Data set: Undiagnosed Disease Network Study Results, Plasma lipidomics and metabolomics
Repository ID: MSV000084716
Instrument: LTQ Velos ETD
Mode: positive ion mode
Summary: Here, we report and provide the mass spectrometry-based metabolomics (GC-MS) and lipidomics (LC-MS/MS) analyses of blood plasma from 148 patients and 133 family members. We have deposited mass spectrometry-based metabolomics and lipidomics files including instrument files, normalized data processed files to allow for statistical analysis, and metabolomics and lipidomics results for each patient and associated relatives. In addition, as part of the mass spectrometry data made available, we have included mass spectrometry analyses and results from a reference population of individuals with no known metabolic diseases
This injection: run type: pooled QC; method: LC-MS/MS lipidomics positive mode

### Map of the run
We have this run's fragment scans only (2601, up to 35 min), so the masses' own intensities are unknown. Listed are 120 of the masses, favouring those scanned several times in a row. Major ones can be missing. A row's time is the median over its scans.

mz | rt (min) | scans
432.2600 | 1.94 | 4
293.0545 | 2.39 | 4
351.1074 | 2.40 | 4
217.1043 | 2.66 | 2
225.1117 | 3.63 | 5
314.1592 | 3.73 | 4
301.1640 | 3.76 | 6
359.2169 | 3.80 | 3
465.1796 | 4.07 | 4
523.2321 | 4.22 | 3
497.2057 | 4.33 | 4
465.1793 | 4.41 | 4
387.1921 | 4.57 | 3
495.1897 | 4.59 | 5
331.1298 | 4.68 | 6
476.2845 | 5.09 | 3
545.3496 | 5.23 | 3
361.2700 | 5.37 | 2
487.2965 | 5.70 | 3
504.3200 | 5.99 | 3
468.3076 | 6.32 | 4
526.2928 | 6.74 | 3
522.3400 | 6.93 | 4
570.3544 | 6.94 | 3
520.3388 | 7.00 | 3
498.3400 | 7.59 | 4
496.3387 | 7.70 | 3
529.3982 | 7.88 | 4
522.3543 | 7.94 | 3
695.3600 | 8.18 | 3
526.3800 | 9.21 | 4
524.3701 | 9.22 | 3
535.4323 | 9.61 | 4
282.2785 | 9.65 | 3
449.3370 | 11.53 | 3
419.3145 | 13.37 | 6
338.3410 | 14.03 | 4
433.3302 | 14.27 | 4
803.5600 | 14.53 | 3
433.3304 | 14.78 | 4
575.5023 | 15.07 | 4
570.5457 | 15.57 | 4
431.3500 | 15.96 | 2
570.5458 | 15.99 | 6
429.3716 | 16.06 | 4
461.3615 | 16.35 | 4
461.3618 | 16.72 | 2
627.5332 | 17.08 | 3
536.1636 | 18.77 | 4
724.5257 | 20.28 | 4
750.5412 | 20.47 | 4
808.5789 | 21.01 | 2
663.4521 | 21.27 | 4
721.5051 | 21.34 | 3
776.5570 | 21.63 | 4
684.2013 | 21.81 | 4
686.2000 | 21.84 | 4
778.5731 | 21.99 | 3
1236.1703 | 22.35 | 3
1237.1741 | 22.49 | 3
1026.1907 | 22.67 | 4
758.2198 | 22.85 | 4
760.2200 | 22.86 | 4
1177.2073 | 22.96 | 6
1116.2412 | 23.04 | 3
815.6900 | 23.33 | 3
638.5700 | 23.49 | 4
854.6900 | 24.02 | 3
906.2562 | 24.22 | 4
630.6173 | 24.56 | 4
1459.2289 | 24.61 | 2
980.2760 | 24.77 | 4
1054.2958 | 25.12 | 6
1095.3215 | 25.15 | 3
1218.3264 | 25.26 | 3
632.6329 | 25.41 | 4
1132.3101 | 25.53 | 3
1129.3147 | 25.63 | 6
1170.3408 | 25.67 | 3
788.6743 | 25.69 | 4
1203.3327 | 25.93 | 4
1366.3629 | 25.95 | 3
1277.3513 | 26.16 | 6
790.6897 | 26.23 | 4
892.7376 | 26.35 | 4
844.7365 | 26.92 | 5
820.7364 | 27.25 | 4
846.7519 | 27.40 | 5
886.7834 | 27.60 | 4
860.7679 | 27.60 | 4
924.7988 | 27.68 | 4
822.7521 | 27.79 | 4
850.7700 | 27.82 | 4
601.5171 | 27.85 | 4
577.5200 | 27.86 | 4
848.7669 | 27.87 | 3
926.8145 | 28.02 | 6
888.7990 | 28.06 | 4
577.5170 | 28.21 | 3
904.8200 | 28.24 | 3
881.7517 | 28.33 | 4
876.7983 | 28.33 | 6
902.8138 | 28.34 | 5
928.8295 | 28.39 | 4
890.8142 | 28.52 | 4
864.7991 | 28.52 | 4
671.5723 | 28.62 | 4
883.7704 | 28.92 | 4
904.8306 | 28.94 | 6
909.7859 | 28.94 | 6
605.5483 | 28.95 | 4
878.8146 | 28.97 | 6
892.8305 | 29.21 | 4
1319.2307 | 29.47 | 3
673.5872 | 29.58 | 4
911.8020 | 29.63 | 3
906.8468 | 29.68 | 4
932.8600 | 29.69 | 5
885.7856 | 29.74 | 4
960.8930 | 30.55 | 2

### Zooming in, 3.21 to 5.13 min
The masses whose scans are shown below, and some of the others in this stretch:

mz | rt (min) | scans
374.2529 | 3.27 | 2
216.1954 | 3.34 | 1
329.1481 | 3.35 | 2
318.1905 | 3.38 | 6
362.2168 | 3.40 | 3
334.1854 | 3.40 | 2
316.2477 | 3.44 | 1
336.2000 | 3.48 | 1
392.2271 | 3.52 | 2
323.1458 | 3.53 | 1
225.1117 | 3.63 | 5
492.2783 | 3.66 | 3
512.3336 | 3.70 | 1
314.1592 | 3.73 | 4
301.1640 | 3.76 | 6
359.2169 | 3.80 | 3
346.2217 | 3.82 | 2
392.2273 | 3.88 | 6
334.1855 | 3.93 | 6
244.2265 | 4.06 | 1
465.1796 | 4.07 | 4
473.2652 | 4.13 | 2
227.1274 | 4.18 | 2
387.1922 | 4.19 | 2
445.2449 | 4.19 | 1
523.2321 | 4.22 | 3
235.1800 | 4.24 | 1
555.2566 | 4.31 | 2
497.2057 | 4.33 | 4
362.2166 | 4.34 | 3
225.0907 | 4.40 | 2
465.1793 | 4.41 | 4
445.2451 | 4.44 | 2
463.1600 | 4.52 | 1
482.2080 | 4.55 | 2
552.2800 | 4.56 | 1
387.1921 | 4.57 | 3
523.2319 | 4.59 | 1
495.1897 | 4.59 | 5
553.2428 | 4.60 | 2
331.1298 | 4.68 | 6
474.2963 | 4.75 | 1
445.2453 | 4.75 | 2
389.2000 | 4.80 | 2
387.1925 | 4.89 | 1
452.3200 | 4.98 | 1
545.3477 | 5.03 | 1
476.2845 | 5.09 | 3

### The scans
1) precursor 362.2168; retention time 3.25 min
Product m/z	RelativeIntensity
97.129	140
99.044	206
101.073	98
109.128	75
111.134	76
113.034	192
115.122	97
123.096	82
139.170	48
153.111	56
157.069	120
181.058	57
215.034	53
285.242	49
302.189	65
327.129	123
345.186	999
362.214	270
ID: Ion formula C17H32NO7+; adduct and structure open. A better scan would help confirm this.

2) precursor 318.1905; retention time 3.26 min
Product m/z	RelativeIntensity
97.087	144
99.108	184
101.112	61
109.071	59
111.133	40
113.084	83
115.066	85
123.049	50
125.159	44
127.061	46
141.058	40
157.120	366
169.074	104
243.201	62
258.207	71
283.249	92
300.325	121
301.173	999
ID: Ion formula C15H28NO6+; adduct and structure open. A better scan would help confirm this. Some main peaks are unassigned, so the spectrum may be mixed.

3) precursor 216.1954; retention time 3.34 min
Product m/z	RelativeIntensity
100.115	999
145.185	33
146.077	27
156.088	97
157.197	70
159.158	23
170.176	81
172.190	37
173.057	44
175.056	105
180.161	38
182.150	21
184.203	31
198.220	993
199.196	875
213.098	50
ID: Best ion formula, uncertain: C12H26NO2+. Some main peaks are unassigned, so the spectrum may be mixed.

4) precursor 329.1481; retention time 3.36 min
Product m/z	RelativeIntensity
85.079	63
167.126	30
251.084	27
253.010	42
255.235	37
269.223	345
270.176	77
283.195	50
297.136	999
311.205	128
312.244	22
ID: Ion formula C18H21N2O4+; adduct and structure open. A better scan would help confirm this.

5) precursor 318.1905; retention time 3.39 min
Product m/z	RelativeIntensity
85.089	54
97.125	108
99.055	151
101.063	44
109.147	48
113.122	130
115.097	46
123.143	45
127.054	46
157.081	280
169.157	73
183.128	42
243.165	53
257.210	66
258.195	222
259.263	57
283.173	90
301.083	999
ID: Ion formula C15H28NO6+; adduct and structure open. A better scan would help confirm this. Some main peaks are unassigned, so the spectrum may be mixed.

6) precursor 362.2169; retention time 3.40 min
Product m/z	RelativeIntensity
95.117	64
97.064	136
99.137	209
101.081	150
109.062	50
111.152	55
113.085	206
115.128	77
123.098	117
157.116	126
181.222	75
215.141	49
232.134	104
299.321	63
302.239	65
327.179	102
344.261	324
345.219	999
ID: Neutral losses: H2O + NH3 to 327.179. Ion formula C17H32NO7+; adduct and structure open. A better scan would help confirm this. Some main peaks are unassigned, so the spectrum may be mixed.

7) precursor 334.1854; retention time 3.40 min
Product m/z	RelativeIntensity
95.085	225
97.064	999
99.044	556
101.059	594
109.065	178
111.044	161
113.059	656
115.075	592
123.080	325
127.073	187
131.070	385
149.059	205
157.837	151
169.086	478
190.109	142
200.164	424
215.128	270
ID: Ion formula C15H28NO7+; adduct and structure open. A better scan would help confirm this.

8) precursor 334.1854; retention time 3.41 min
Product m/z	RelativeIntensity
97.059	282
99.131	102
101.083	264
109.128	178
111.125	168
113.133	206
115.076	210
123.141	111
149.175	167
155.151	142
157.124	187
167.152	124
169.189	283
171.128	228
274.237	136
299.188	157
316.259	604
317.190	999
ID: Ion formula C15H28NO7+; adduct and structure open. A better scan would help confirm this. Some main peaks are unassigned, so the spectrum may be mixed.

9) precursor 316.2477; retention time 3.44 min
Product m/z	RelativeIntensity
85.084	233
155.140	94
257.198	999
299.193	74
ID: Best ion formula, uncertain: C17H34NO4+. A better scan would help confirm this.

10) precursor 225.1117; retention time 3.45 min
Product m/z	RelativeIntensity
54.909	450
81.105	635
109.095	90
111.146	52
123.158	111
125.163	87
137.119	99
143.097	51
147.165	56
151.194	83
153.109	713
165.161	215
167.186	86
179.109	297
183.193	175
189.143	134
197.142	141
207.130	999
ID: Ion formula C12H17O4+; adduct and structure open. A better scan would help confirm this. Some main peaks are unassigned, so the spectrum may be mixed.

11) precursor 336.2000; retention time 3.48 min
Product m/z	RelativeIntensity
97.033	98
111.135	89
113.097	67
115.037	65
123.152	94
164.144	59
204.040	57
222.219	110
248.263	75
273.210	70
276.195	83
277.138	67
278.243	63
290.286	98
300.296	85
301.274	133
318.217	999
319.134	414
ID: Best ion formula, uncertain: C15H30NO7+. A better scan would help confirm this.

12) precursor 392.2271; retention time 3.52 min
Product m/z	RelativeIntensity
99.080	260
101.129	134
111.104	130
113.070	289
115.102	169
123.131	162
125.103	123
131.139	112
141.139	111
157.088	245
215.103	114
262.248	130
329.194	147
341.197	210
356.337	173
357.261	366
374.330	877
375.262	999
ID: By mass alone: 99.080 C6H11O+. Formula: undetermined. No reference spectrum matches.

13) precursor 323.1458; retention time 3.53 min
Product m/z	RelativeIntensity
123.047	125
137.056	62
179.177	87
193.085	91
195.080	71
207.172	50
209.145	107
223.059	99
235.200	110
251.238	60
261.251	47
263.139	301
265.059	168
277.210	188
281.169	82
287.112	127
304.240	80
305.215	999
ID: Ion formula C15H24NaO6+; adduct and structure open. This ion alone may not settle the call.

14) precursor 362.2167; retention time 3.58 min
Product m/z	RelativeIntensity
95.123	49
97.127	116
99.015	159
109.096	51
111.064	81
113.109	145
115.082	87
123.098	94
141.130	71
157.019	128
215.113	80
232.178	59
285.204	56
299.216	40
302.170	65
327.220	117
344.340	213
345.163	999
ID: Ion formula C17H32NO7+; adduct and structure open. A better scan would help confirm this. Some main peaks are unassigned, so the spectrum may be mixed.

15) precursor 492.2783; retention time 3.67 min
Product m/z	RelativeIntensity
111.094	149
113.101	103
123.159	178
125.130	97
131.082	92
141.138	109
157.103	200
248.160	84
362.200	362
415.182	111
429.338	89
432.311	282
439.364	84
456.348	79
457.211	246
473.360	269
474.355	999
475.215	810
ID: Ion formula C23H42NO10+; adduct and structure open. A better scan would help confirm this.

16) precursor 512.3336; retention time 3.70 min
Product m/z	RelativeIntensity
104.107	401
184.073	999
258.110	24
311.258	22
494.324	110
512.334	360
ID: Neutral losses: H2O to 494.324. Fragment formulas: 494.324 C24H49NO7P+, 184.073 C5H15NO4P+, 104.107 C5H14NO+. Tentatively the lipid LPC 16:0;O (C24H50NO8P, [M+H]+).

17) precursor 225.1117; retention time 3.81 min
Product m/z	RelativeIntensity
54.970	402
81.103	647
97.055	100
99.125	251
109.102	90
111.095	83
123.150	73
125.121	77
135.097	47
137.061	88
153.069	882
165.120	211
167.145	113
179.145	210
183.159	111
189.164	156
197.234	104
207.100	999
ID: Best ion formula, uncertain: C12H17O4+. Some main peaks are unassigned, so the spectrum may be mixed.

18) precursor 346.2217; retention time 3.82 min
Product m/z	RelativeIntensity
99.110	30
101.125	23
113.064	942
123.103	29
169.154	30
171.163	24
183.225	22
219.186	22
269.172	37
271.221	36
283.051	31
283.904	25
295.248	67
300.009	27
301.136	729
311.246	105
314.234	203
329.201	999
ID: Ion formula C17H32NO6+; adduct and structure open. A better scan would help confirm this. Some main peaks are unassigned, so the spectrum may be mixed.

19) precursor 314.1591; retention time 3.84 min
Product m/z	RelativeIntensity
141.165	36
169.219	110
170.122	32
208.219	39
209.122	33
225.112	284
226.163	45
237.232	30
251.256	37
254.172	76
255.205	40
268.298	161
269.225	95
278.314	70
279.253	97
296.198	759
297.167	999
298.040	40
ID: Best ion formula, uncertain: C15H24NO6+. A better scan would help confirm this. Some main peaks are unassigned, so the spectrum may be mixed.

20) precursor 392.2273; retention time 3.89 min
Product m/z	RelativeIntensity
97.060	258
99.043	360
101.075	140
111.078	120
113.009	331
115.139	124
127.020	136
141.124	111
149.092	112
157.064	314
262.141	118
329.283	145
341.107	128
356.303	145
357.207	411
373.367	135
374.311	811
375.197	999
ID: Best ion formula, uncertain: C18H34NO8+. A better scan would help confirm this.

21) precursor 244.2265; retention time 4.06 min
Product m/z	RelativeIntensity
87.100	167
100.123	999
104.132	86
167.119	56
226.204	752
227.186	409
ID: Best ion formula, uncertain: C14H30NO2+.

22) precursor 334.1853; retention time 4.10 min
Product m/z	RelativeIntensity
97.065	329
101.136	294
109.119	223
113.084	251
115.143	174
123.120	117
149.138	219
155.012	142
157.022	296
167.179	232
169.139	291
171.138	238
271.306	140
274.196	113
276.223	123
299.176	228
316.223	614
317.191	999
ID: Ion formula C15H28NO7+; adduct and structure open. A better scan would help confirm this.

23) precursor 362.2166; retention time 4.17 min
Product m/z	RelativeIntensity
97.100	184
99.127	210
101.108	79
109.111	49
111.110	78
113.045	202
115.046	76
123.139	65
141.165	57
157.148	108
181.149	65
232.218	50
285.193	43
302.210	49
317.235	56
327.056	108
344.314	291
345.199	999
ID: Ion formula C17H32NO7+; adduct and structure open. A better scan would help confirm this. Some main peaks are unassigned, so the spectrum may be mixed.

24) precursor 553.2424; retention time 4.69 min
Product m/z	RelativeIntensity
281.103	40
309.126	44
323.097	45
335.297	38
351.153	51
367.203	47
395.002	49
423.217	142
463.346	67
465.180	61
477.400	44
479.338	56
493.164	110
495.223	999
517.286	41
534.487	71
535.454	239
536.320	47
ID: Formula: undetermined. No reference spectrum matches.

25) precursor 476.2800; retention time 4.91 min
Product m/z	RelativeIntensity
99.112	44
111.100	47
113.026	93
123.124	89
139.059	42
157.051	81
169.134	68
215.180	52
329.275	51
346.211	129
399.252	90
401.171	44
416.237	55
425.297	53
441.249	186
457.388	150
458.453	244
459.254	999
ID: Neutral losses: NH3 to 459.254. By mass alone: 157.051 C8H5N4+. Formula: undetermined. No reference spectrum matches.

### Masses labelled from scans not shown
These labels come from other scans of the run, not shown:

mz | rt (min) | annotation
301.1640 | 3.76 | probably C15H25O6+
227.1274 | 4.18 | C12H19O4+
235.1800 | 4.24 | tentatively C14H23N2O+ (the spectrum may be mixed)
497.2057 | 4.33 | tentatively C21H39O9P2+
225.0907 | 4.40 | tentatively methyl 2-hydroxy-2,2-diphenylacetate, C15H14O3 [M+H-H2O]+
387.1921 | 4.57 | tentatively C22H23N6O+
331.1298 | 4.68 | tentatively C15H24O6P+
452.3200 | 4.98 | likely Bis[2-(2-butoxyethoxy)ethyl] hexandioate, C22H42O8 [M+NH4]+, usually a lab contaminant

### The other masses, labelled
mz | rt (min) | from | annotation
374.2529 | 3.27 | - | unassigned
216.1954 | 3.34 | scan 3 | tentatively C12H26NO2+ (the spectrum may be mixed)
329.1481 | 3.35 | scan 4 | probably C18H21N2O4+
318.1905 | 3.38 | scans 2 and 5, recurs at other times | probably C15H28NO6+ (the spectrum may be mixed) (perhaps background, or a peak's tail)
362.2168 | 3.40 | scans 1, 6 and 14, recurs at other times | probably C17H32NO7+ (perhaps background, or a peak's tail)
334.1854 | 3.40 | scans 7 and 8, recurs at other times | probably C15H28NO7+ (perhaps background, or a peak's tail)
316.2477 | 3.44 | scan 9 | tentatively C17H34NO4+
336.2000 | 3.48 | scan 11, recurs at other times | tentatively C15H30NO7+ (perhaps background, or a peak's tail)
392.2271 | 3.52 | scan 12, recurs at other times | unassigned (perhaps background, or a peak's tail)
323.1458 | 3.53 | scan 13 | probably C15H24NaO6+
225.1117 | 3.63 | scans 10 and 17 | probably C12H17O4+ (the spectrum may be mixed)
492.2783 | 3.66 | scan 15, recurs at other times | probably C23H42NO10+ (perhaps background, or a peak's tail)
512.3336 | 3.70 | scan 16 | tentatively LPC 16:0;O, C24H50NO8P [M+H]+
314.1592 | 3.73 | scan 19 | tentatively C15H24NO6+ (the spectrum may be mixed)
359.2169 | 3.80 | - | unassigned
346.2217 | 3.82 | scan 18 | probably C17H32NO6+ (the spectrum may be mixed)
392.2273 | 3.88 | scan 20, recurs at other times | tentatively C18H34NO8+ (perhaps background, or a peak's tail)
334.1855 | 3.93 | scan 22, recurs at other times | probably C15H28NO7+ (perhaps background, or a peak's tail)
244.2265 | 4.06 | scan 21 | tentatively C14H30NO2+
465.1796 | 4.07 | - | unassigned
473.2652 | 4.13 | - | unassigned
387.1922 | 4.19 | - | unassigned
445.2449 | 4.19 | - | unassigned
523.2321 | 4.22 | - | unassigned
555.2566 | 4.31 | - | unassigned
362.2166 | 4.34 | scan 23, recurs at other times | probably C17H32NO7+ (the spectrum may be mixed) (perhaps background, or a peak's tail)
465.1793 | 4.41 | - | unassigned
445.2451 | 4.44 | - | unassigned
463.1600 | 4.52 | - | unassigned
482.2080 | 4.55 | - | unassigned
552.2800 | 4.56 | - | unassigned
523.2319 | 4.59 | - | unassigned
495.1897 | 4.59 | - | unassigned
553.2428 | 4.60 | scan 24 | unassigned
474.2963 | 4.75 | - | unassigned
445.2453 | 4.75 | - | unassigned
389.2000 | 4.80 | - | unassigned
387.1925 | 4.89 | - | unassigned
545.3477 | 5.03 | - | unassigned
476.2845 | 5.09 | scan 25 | unassigned